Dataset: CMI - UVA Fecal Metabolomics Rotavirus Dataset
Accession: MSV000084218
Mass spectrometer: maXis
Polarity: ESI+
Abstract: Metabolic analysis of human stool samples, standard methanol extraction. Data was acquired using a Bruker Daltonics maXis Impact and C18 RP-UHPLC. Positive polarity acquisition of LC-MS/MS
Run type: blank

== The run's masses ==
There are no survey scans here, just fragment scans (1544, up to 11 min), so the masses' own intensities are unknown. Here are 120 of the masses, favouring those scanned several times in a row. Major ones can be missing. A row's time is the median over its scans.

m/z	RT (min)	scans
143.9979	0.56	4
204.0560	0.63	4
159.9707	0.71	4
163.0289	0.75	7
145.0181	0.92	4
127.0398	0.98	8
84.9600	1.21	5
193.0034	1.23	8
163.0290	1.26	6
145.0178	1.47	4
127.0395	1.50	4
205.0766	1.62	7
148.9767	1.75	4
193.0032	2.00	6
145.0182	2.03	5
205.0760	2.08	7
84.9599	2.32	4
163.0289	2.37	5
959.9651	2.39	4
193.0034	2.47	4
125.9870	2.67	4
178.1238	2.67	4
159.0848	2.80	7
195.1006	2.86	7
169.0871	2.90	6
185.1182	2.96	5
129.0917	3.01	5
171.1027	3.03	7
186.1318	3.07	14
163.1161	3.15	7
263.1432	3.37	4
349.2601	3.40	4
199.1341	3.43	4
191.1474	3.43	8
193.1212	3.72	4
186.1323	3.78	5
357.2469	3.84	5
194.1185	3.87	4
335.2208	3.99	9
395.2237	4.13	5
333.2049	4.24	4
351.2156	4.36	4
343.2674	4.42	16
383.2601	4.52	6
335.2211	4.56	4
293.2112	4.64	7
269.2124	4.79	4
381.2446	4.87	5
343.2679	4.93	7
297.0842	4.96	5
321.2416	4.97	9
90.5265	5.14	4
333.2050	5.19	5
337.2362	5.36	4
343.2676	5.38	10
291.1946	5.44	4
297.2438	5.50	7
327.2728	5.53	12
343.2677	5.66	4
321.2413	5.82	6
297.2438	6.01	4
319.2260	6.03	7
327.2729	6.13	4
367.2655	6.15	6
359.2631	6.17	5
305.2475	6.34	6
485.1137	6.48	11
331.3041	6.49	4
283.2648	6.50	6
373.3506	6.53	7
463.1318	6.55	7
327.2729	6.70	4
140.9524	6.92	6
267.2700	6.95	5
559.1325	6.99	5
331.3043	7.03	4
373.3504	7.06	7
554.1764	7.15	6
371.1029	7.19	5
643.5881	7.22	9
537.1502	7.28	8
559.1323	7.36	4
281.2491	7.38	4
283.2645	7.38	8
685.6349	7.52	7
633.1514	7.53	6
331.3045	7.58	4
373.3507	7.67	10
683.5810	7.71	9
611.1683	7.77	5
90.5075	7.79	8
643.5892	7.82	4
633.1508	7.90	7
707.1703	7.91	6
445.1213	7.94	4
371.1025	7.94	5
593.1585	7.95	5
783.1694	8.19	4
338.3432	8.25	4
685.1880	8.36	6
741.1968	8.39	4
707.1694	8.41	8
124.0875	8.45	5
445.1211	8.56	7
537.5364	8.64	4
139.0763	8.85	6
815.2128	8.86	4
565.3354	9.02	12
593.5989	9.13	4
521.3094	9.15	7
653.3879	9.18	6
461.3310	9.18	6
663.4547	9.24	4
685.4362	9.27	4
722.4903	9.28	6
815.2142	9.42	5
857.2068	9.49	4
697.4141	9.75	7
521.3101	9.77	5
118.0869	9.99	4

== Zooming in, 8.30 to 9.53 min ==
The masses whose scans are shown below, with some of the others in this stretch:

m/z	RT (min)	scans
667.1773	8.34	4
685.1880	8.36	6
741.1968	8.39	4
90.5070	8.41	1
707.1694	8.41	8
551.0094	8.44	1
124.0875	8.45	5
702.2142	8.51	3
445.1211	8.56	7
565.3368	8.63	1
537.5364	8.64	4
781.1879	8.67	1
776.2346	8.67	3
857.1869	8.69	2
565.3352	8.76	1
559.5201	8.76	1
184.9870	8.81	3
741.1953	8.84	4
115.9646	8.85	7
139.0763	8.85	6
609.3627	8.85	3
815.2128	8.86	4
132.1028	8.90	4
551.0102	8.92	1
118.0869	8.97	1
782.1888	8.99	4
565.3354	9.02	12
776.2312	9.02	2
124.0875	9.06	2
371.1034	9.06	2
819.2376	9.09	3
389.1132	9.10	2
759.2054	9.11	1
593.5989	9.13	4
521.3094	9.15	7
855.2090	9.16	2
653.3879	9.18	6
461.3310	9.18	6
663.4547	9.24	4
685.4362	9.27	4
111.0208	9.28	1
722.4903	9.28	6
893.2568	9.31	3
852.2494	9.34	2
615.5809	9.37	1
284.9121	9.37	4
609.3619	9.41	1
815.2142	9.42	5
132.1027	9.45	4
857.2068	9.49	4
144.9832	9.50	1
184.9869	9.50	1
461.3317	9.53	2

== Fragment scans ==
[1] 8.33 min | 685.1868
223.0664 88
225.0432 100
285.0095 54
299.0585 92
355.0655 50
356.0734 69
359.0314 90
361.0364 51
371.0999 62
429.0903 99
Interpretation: Reads as siloxane background ion. This scan alone may not settle the call.

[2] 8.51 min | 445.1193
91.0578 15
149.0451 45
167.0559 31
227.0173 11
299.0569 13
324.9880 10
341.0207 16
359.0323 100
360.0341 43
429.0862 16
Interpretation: Best ion formula, uncertain: C20H26KN2O5S+. This scan alone may not settle the call.

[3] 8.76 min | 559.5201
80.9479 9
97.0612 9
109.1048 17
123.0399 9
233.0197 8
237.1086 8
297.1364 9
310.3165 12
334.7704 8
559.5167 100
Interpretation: Best ion formula, uncertain: C34H68N2NaO2+. This ion alone may not settle the call.

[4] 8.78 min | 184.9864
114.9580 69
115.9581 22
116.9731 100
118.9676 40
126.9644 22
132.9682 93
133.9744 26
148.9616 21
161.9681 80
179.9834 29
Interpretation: Reads as inorganic or metal-containing ion.

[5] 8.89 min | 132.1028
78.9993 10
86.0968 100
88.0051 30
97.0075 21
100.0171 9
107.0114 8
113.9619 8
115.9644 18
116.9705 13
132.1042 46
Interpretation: Ion C6H14NO2+, likely [M+H]+ of C6H13NO2; structure open. Likely class: Carboxylic acids and derivatives.
Peak assignments:
- 86.0968 C5H12N+ (loss of CH2O2)
Possible structures for C6H13NO2 [M+H]+ (probability):
- Leucine, CC(C)CC(N)C(=O)O: 0.28
- Isoleucine, CCC(C)C(N)C(=O)O: 0.12
- other: 0.60

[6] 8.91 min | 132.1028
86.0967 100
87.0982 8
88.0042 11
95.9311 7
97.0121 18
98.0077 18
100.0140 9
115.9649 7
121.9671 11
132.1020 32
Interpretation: Ion C6H14NO2+, likely [M+H]+ of C6H13NO2; structure open. Likely class: Carboxylic acids and derivatives.
Peak assignments:
- 132.1020 C6H14NO2+ precursor
- 86.0967 C5H12N+ (loss of CH2O2)
Possible structures for C6H13NO2 [M+H]+ (probability):
- Leucine, CC(C)CC(N)C(=O)O: 0.50
- Isoleucine, CCC(C)C(N)C(=O)O: 0.07
- other: 0.43

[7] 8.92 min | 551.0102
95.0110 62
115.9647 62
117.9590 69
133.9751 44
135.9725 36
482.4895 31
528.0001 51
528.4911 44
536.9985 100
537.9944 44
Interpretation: Formula: undetermined. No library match.

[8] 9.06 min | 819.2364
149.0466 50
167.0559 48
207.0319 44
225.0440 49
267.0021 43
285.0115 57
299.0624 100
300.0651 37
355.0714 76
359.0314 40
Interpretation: Reads as siloxane background ion.

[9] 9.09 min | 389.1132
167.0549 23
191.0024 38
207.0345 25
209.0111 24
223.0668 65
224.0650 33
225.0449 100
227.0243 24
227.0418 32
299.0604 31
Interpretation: Formula: undetermined. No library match.

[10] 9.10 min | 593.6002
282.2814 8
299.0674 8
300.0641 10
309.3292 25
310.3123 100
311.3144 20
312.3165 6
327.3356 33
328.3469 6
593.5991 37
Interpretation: Tentatively CCCCCCCCCCCCCCCCCC(=O)NCCNC(=O)CCCCCCCCCCCCCCCCC or a related isomer (C38H76N2O2, [M+H]+). This scan alone may not settle the call.
Peak assignments:
- 593.5991 C38H77N2O2+ precursor
- 310.3123 C20H40NO+
- 282.2814 C18H36NO+

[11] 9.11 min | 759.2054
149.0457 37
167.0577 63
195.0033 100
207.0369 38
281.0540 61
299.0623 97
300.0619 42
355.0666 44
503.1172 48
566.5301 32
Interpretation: Formula: undetermined. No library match.

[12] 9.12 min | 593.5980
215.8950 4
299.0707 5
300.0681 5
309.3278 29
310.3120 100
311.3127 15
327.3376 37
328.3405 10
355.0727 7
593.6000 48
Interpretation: Tentatively CCCCCCCCCCCCCCCCCC(=O)NCCNC(=O)CCCCCCCCCCCCCCCCC or a related isomer (C38H76N2O2, [M+H]+). This scan alone may not settle the call.
Peak assignments:
- 593.6000 C38H77N2O2+ precursor
- 327.3376 C20H43N2O+
- 310.3120 C20H40NO+
- 309.3278 C20H41N2+

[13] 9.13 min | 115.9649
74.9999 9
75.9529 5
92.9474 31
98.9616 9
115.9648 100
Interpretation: Reads as inorganic or metal-containing ion.

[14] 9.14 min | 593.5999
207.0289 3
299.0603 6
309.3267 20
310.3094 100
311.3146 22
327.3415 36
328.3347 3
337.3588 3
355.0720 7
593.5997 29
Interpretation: Best ion formula, uncertain: C38H77N2O2+. This scan alone may not settle the call.

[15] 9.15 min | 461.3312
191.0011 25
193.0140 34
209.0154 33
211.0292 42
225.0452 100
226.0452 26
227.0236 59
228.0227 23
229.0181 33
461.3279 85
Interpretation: Formula: undetermined. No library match.

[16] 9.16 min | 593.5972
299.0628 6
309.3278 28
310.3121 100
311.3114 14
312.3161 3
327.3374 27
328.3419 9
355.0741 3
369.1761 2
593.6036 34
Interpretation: [M+H]+ of C38H76N2O2; probably CCCCCCCCCCCCCCCCCC(=O)NCCNC(=O)CCCCCCCCCCCCCCCCC or a near isomer. Likely class: Fatty Acyls.
Peak assignments:
- 593.6036 C38H77N2O2+ precursor
- 327.3374 C20H43N2O+
- 310.3121 C20H40NO+
- 309.3278 C20H41N2+

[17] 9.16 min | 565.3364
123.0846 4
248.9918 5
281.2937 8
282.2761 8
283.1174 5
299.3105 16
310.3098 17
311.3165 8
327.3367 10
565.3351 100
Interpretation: Formula: undetermined. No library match.

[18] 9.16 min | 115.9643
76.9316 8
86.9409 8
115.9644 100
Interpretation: Reads as inorganic or metal-containing ion. This scan alone may not settle the call.

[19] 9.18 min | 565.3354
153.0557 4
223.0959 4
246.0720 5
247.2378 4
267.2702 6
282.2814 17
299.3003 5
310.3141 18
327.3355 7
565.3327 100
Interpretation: By mass alone: 153.0557 C8H9O3+. Formula: undetermined. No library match.

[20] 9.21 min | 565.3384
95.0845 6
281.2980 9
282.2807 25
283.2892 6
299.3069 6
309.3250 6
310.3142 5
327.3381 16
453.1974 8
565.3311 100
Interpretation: Formula: undetermined. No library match.

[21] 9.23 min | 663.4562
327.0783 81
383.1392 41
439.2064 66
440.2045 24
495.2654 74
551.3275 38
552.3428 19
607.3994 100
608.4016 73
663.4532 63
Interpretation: [M+H]+ of C42H63O4P, probably Tris(2,4-di-tert-butylphenyl)phosphate, CC(C)(C)c1ccc(OP(=O)(Oc2ccc(C(C)(C)C)cc2C(C)(C)C)Oc2ccc(C(C)(C)C)cc2C(C)(C)C)c(C(C)(C)C)c1. Likely class: Organic phosphoric acids and derivatives.
Peak assignments:
- 663.4532 C42H64O4P+ precursor
- 608.4016 C38H57O4P+•
- 551.3275 C34H48O4P+
- 495.2654 C30H40O4P+
- 439.2064 C26H32O4P+
- 327.0783 C18H16O4P+
Possible structures for C42H63O4P [M+H]+ (probability):
- Tris(2,4-di-tert-butylphenyl)phosphate, CC(C)(C)c1ccc(OP(=O)(Oc2ccc(C(C)(C)C)cc2C(C)(C)C)Oc2ccc(C(C)(C)C)cc2C(C)(C)C)c(C(C)(C)C)c1: 0.77
- other: 0.23

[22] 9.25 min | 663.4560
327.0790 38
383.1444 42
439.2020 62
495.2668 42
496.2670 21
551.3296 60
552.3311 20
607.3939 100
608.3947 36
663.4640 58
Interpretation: Losses from the precursor: C4H8 to 607.3939. Formula: undetermined. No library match.

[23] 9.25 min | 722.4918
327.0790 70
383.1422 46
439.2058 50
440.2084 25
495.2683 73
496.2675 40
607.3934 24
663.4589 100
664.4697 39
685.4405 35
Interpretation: Best ion formula, uncertain: C44H69NO5P+.
Peak assignments:
- 663.4589 C42H64O4P+ (loss of C2H5NO)
- 607.3934 C38H56O4P+
- 495.2683 C30H40O4P+
- 439.2058 C26H32O4P+
- 327.0790 C18H16O4P+

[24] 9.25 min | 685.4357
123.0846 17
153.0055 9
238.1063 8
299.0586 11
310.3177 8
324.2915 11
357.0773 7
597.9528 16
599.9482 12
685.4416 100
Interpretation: Appears at about the same time as scan 21, and the two masses fit one molecule, C42H63O4P, as [M+H]+ there and [M+Na]+ here. The ion is then C42H63NaO4P+.

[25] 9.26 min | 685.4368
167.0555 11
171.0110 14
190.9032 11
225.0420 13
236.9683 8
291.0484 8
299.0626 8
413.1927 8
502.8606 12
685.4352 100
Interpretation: Elutes with scan 21, and together they fit one molecule, C42H63O4P, as [M+H]+ there and [M+Na]+ here. The ion is then C42H63NaO4P+.

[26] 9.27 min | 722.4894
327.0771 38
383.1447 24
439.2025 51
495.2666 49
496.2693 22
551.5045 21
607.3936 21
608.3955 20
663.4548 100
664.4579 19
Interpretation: Best ion formula, uncertain: C44H69NO5P+.
Peak assignments:
- 663.4548 C42H64O4P+ (loss of C2H5NO)
- 607.3936 C38H56O4P+
- 495.2666 C30H40O4P+
- 439.2025 C26H32O4P+
- 327.0771 C18H16O4P+

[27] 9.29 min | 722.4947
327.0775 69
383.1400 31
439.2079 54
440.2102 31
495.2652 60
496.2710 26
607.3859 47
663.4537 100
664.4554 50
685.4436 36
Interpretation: Formula: undetermined. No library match.

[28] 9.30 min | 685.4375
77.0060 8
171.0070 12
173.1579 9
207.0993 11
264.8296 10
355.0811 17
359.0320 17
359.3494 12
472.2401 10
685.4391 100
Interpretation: Comes out with scan 21, and the two masses fit one molecule, C42H63O4P, as [M+H]+ there and [M+Na]+ here. The ion is then C42H63NaO4P+.

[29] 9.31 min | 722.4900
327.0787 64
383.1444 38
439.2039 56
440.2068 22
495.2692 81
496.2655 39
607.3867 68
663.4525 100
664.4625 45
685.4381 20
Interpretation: Best ion formula, uncertain: C44H69NO5P+.
Peak assignments:
- 664.4625 C42H65O4P+•
- 663.4525 C42H64O4P+ (loss of C2H5NO)
- 495.2692 C30H40O4P+
- 439.2039 C26H32O4P+
- 327.0787 C18H16O4P+

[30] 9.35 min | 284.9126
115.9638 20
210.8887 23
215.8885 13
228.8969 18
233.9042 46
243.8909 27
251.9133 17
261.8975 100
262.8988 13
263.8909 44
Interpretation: Reads as inorganic or metal-containing ion.

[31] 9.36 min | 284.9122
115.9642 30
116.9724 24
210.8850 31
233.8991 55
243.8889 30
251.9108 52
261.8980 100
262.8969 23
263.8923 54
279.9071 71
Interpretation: Reads as inorganic or metal-containing ion.

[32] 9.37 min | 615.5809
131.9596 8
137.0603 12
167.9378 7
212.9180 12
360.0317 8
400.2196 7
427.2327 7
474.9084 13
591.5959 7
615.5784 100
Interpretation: Best ion formula, uncertain: C38H76N2NaO2+. This ion alone may not settle the call.

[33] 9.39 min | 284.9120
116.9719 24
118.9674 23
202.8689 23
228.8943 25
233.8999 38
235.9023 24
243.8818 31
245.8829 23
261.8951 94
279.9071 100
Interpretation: Reads as inorganic or metal-containing ion.

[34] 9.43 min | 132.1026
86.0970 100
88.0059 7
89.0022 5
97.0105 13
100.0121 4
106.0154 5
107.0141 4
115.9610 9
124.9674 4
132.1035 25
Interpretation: Tentatively Leucine, CC(C)CC(N)C(=O)O or a related isomer (C6H13NO2, [M+H]+). This scan alone may not settle the call.
Peak assignments:
- 132.1035 C6H14NO2+ precursor
- 86.0970 C5H12N+ (loss of CH2O2)

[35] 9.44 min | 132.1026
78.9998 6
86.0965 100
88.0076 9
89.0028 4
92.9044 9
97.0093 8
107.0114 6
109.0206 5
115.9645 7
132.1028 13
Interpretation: Ion C6H14NO2+, likely [M+H]+ of C6H13NO2; structure open. Likely class: Carboxylic acids and derivatives. This scan alone may not settle the call.
Peak assignments:
- 132.1028 C6H14NO2+ precursor
- 86.0965 C5H12N+ (loss of CH2O2)
Possible structures for C6H13NO2 [M+H]+ (probability):
- Leucine, CC(C)CC(N)C(=O)O: 0.12
- Isoleucine, CCC(C)C(N)C(=O)O: 0.04
- other: 0.84

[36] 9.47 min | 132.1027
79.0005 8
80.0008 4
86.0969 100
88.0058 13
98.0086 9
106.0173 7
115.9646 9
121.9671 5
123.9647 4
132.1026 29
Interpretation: Tentatively Leucine, CC(C)CC(N)C(=O)O or a related isomer (C6H13NO2, [M+H]+). Likely class: Carboxylic acids and derivatives.
Peak assignments:
- 132.1026 C6H14NO2+ precursor
- 86.0969 C5H12N+ (loss of CH2O2)

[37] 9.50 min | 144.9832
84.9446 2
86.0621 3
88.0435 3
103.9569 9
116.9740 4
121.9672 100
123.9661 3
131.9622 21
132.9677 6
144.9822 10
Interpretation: Reads as inorganic or metal-containing ion.

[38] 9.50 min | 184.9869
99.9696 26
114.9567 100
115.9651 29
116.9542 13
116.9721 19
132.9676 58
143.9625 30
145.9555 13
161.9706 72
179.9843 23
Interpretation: Reads as inorganic or metal-containing ion.

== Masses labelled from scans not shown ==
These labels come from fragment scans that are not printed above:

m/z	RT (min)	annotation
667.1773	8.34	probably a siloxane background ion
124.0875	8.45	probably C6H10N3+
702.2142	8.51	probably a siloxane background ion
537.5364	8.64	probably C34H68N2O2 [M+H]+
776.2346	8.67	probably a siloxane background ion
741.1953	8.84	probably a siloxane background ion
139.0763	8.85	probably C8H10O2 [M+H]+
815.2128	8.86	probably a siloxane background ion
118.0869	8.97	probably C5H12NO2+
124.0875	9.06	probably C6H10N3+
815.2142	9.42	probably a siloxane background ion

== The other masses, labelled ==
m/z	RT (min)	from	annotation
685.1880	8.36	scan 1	probably a siloxane background ion
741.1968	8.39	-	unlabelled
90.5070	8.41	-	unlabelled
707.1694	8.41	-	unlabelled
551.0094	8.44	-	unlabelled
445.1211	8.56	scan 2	tentatively C20H26KN2O5S+
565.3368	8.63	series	probably an ethoxylated polymer, one of a series with steps of C2H4O
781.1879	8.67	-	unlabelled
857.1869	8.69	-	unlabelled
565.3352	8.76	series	probably an ethoxylated polymer, one of a series with steps of C2H4O
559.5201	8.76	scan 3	tentatively C34H68N2NaO2+
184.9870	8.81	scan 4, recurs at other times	probably an inorganic or metal-containing ion (perhaps background, or a peak's tail)
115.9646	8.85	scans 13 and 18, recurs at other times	probably an inorganic or metal-containing ion (perhaps background, or a peak's tail)
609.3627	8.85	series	probably an ethoxylated polymer, one of a series with steps of C2H4O
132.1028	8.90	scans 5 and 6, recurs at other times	probably C6H13NO2 [M+H]+ (perhaps background, or a peak's tail)
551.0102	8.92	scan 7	unlabelled
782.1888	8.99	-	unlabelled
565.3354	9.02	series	probably an ethoxylated polymer, one of a series with steps of C2H4O
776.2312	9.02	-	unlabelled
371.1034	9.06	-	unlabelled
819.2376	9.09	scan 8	probably a siloxane background ion
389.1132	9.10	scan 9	unlabelled
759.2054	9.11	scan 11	unlabelled
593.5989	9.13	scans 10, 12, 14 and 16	likely CCCCCCCCCCCCCCCCCC(=O)NCCNC(=O)CCCCCCCCCCCCCCCCC or an isomer, C38H76N2O2 [M+H]+, usually a lab contaminant
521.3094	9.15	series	probably an ethoxylated polymer, one of a series with steps of C2H4O
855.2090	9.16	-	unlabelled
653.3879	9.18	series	probably an ethoxylated polymer, one of a series with steps of C2H4O
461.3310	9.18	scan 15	unlabelled
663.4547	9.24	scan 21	likely Tris(2,4-di-tert-butylphenyl)phosphate, C42H63O4P [M+H]+, usually a lab contaminant
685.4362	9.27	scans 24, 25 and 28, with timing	probably [M+Na]+ of the molecule that gives 663.4547 (likely Tris(2,4-di-tert-butylphenyl)phosphate), usually a lab contaminant
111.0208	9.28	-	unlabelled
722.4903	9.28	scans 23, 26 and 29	tentatively C44H69NO5P+
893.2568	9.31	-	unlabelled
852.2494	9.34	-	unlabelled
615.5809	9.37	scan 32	tentatively C38H76N2NaO2+
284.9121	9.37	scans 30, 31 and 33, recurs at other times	probably an inorganic or metal-containing ion (perhaps background, or a peak's tail)
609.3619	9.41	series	probably an ethoxylated polymer, one of a series with steps of C2H4O
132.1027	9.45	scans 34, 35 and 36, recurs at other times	tentatively Leucine or an isomer, C6H13NO2 [M+H]+ (perhaps background, or a peak's tail)
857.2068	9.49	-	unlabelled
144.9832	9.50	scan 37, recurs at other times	probably an inorganic or metal-containing ion (perhaps background, or a peak's tail)
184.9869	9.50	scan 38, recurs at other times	probably an inorganic or metal-containing ion (perhaps background, or a peak's tail)
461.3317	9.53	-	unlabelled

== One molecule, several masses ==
- At 9.24 min, 2 masses probably come from one molecule, likely Tris(2,4-di-tert-butylphenyl)phosphate (C42H63O4P), usually a lab contaminant: 663.4547 [M+H]+ and 685.4362 [M+Na]+.